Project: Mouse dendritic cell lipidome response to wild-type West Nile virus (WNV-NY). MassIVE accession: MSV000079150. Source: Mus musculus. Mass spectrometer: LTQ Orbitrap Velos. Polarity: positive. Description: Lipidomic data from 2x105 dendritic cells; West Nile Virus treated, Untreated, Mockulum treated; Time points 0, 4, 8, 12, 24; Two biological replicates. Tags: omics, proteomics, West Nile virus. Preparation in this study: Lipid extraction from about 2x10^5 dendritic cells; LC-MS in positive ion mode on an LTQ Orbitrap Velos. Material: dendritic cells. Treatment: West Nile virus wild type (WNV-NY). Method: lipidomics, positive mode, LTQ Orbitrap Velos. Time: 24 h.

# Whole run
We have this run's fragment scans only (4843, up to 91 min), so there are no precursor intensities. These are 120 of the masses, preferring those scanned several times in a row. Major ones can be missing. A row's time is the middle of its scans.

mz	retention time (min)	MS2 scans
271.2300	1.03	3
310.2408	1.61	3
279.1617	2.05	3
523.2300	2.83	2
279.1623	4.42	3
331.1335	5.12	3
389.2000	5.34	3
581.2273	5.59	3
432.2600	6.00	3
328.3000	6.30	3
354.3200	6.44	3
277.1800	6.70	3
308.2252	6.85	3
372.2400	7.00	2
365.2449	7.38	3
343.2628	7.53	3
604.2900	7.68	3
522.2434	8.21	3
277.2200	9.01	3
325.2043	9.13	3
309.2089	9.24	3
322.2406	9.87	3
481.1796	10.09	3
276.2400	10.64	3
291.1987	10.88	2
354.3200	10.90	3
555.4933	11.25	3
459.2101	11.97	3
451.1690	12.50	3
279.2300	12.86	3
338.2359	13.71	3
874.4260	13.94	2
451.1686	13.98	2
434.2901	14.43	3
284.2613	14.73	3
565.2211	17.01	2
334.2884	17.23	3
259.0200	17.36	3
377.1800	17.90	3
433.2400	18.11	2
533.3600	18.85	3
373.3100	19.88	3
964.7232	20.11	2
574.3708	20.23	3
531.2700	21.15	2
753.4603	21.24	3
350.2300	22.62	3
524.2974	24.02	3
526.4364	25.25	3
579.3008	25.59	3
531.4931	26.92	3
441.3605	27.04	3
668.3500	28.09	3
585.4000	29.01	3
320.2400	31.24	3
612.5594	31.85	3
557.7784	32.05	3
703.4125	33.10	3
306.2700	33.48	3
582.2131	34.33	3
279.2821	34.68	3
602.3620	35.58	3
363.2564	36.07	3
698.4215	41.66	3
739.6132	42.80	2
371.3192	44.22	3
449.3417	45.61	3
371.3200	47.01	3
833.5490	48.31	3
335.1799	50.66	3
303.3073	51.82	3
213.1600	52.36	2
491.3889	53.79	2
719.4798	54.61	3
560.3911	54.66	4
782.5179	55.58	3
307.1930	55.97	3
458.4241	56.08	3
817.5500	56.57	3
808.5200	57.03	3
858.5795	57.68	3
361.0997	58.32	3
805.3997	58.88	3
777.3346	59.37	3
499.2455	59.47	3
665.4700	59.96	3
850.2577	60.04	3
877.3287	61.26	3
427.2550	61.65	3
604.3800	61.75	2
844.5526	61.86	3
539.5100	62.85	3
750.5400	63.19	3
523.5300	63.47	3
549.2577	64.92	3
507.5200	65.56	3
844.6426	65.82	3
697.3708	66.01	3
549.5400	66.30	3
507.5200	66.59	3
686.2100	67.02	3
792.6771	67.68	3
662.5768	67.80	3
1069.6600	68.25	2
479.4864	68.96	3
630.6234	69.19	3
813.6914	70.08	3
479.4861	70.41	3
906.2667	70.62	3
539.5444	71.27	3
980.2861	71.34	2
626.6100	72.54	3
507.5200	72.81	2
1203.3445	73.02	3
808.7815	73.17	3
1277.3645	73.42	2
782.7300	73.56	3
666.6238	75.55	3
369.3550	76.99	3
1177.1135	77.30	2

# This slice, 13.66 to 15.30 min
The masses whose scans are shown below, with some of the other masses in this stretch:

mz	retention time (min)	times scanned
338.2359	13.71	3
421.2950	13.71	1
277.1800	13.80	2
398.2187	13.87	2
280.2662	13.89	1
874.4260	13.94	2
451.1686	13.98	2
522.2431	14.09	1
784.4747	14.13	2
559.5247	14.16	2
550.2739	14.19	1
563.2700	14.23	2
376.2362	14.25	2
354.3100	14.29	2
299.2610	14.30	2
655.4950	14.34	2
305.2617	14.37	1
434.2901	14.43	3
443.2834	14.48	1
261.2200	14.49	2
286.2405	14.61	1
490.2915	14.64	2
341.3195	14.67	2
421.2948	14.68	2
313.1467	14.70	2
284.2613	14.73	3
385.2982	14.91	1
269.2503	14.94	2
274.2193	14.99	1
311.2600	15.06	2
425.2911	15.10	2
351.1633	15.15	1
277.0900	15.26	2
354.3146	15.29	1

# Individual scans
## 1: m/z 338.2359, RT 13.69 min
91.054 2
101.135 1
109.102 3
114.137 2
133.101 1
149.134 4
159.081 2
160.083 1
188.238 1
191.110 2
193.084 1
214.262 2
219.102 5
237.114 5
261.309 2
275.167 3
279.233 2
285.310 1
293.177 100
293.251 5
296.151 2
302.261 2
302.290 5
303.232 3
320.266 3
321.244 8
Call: Ion formula probably C19H32NO4+. Estimated probability 0.77.
Peaks:
  293.177 = C17H25O4+ loss of C2H7N
  237.114 = C13H17O4+
  149.134 = C11H17+

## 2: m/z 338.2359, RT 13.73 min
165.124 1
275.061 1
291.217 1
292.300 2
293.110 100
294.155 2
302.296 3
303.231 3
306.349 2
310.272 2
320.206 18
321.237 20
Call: Ion formula probably C19H32NO4+. This scan alone may not settle the call. Much of the strong signal is not assigned to this ion.

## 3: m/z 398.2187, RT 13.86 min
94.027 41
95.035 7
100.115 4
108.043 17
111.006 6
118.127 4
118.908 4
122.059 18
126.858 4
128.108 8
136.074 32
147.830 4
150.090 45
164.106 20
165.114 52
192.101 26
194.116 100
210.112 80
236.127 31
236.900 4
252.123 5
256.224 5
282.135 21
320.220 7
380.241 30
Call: Candidate ion formulas, none certain: C18H31F3NO5+ 0.17. Small ions: 128.108 C7H14NO+.

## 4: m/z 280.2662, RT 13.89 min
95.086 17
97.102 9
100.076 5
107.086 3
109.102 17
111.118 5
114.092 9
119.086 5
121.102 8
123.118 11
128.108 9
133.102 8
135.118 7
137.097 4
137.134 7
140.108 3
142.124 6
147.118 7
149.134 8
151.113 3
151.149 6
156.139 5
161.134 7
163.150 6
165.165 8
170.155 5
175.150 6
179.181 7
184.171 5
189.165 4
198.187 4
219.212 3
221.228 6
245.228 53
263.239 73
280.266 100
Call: The ion is C18H34NO+. Estimated probability 1.00.
Peaks:
  280.266 = C18H34NO+ precursor
  263.239 = C18H31O+ loss of NH3
  245.228 = C18H29+ loss of H2O + NH3
  221.228 = C16H29+ loss of C2H5NO
  219.212 = C16H27+ loss of C2H7NO
  198.187 = C12H24NO+ loss of C6H10
  184.171 = C11H22NO+ loss of C7H12
  179.181 = C13H23+
  170.155 = C10H20NO+
  165.165 = C12H21+
  163.150 = C12H19+
  156.139 = C9H18NO+
  151.149 = C11H19+
  149.134 = C11H17+
  147.118 = C11H15+
  142.124 = C8H16NO+
  140.108 = C8H14NO+
  137.134 = C10H17+
  137.097 = C9H13O+
  135.118 = C10H15+
  133.102 = C10H13+
  128.108 = C7H14NO+
  123.118 = C9H15+
  121.102 = C9H13+
  119.086 = C9H11+
  114.092 = C6H12NO+
  111.118 = C8H15+
  109.102 = C8H13+
  107.086 = C8H11+
  100.076 = C5H10NO+
  97.102 = C7H13+
  95.086 = C7H11+

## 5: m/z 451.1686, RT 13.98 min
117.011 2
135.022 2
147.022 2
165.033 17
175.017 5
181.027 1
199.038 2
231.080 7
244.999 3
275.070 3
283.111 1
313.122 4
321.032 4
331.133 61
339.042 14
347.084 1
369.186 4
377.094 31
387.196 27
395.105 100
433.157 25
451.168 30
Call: Candidate ion formulas, none certain: C19H33O8P2+ 0.71; C24H29NaO5P+ 0.08. The first would be C19H32O8P2 as [M+H]+. Under C19H33O8P2+: fragment formulas: 433.157 C19H31O7P2+, 395.105 C15H25O8P2+, 377.094 C15H23O7P2+, 369.186 C19H30O5P+, 339.042 C11H17O8P2+, 321.032 C11H15O7P2+, 313.122 C15H22O5P+, 231.080 C10H16O4P+, 175.017 C6H8O4P+, 165.033 C5H10O4P+. Losses from the precursor: H2O to 433.157, C4H8 to 395.105.

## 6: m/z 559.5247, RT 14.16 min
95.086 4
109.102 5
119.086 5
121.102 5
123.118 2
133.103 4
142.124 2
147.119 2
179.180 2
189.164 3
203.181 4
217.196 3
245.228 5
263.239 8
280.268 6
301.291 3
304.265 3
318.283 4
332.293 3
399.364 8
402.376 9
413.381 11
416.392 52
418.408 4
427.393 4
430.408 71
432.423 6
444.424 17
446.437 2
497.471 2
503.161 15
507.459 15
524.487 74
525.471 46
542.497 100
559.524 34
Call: Ion formula probably C36H67N2O2+. Estimated probability 0.81.
Peaks:
  559.524 = C36H67N2O2+ precursor
  542.497 = C36H64NO2+ loss of NH3
  524.487 = C36H62NO+ loss of H2O + NH3
  444.424 = C30H54NO+
  432.423 = C29H54NO+
  430.408 = C29H52NO+
  418.408 = C28H52NO+
  416.392 = C28H50NO+
  413.381 = C29H49O+
  402.376 = C27H48NO+
  399.364 = C28H47O+
  263.239 = C18H31O+
  245.228 = C18H29+
  121.102 = C9H13+
  119.086 = C9H11+
  109.102 = C8H13+

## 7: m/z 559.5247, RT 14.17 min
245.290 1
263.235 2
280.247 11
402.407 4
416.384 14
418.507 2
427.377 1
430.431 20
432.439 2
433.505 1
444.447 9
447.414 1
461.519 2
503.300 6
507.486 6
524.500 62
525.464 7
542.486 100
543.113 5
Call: Ion formula probably C36H67N2O2+. This scan alone may not settle the call.

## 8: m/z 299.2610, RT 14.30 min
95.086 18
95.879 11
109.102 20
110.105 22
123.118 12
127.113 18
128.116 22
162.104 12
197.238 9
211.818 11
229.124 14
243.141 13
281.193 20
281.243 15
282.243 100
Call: Ion formula probably C18H35O3+.

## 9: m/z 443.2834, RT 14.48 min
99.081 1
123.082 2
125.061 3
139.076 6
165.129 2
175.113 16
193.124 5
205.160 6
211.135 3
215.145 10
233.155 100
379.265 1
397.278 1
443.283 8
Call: Ion formula probably C27H39O5+. Estimated probability 0.90.
Peaks:
  443.283 = C27H39O5+ precursor
  233.155 = C15H21O2+
  215.145 = C15H19O+
  205.160 = C14H21O+
  193.124 = C12H17O2+
  175.113 = C12H15O+
  139.076 = C8H11O2+

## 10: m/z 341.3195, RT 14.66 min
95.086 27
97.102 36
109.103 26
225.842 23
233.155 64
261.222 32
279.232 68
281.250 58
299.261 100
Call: Small ions: 97.102 C7H13+, 95.086 C7H11+.

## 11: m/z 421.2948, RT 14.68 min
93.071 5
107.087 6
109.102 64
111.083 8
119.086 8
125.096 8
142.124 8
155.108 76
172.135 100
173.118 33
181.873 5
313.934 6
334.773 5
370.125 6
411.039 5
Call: Candidate ion formulas, none certain: C20H41N2O7+ 0.38. Small ions: 172.135 C9H18NO2+, 155.108 C9H15O2+, 142.124 C8H16NO+, 119.086 C9H11+, 109.102 C8H13+, 107.087 C8H11+, 93.071 C7H9+.

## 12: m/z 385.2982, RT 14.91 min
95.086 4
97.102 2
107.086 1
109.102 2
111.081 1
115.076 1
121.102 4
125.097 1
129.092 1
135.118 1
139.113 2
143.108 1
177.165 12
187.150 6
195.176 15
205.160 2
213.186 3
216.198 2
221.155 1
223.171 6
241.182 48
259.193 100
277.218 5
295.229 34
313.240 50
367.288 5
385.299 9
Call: Ion formula probably C22H41O5+. Estimated probability 0.64.
Ranked candidates for C22H40O5 [M+H]+:
  0.13 O=C1CCCCCCCCCCCCC(=O)OCCCCOCCCCO1 (in silico)
  0.87 none of these
Peaks:
  385.299 = C22H41O5+ precursor
  367.288 = C22H39O4+ loss of H2O
  313.240 = C18H33O4+ loss of C4H8O
  295.229 = C18H31O3+ loss of C4H10O2
  259.193 = C14H27O4+
  241.182 = C14H25O3+
  223.171 = C14H23O2+
  195.176 = C13H23O+
  187.150 = C14H19+
  177.165 = C13H21+

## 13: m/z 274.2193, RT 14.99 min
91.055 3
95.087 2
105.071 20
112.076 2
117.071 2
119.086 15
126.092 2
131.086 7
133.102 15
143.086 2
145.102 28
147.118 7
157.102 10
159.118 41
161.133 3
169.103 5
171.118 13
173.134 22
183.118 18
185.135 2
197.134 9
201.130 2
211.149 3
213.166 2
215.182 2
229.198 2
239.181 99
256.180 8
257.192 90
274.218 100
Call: Ion formula probably C18H28NO+. Estimated probability 0.81.
Peaks:
  274.218 = C18H28NO+ precursor
  257.192 = C18H25O+ loss of NH3
  239.181 = C18H23+ loss of H2O + NH3
  197.134 = C15H17+
  173.134 = C13H17+
  171.118 = C13H15+
  159.118 = C12H15+
  157.102 = C12H13+
  147.118 = C11H15+
  145.102 = C11H13+
  133.102 = C10H13+
  131.086 = C10H11+
  119.086 = C9H11+
  105.071 = C8H9+

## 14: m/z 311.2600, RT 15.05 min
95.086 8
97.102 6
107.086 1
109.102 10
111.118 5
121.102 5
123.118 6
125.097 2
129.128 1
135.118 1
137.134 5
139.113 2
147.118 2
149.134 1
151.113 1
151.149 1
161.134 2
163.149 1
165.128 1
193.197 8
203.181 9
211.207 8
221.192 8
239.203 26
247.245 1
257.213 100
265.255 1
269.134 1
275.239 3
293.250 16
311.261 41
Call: Ion formula probably C19H35O3+. Estimated probability 0.63.
Peaks:
  311.261 = C19H35O3+ precursor
  293.250 = C19H33O2+ loss of H2O
  257.213 = C15H29O3+ loss of C4H6
  239.203 = C15H27O2+ loss of C4H8O
  221.192 = C15H25O+ loss of C4H10O2
  211.207 = C14H27O+
  193.197 = C14H25+
  137.134 = C10H17+
  123.118 = C9H15+
  121.102 = C9H13+
  111.118 = C8H15+
  109.102 = C8H13+
  97.102 = C7H13+
  95.086 = C7H11+

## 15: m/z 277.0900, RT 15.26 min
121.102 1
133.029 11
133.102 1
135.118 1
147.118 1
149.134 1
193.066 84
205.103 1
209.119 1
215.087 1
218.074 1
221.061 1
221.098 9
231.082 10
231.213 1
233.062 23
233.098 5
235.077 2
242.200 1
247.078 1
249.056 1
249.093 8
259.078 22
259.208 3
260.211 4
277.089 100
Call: Ion formula probably C18H13O3+. Estimated probability 0.79.
Peaks:
  277.089 = C18H13O3+ precursor
  259.078 = C18H11O2+ loss of H2O
  249.093 = C17H13O2+ loss of CO
  233.098 = C17H13O+ loss of CO2
  233.062 = C16H9O2+ loss of C2H4O
  231.082 = C17H11O+ loss of CH2O2
  221.098 = C16H13O+ loss of C2O2
  193.066 = C14H9O+ loss of C4H4O2
  133.029 = C8H5O2+

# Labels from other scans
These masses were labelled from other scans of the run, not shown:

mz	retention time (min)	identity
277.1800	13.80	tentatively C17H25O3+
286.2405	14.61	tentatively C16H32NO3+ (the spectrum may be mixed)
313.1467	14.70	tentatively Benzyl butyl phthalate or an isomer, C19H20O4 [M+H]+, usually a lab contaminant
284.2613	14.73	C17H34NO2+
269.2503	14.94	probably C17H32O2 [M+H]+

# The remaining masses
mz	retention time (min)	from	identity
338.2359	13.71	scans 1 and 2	tentatively C19H32NO4+
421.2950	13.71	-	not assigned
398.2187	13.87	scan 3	not assigned
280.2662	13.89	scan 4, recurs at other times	C18H34NO+ (perhaps background, or a peak's tail)
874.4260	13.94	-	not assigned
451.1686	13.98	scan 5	not assigned
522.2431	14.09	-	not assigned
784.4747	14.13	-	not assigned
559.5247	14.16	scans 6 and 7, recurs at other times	tentatively C36H67N2O2+ (perhaps background, or a peak's tail)
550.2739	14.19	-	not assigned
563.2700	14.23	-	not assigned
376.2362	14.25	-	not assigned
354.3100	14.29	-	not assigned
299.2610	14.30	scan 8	tentatively C18H35O3+
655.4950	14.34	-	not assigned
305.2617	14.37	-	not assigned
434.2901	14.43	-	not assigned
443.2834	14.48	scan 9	tentatively C27H39O5+
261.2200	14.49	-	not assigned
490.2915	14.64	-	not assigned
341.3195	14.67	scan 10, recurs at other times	not assigned (perhaps background, or a peak's tail)
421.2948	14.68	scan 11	not assigned
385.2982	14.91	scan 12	tentatively C22H41O5+
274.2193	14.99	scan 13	tentatively C18H28NO+
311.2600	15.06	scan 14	tentatively C19H35O3+
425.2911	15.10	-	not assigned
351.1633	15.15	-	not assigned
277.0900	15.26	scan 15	tentatively C18H13O3+
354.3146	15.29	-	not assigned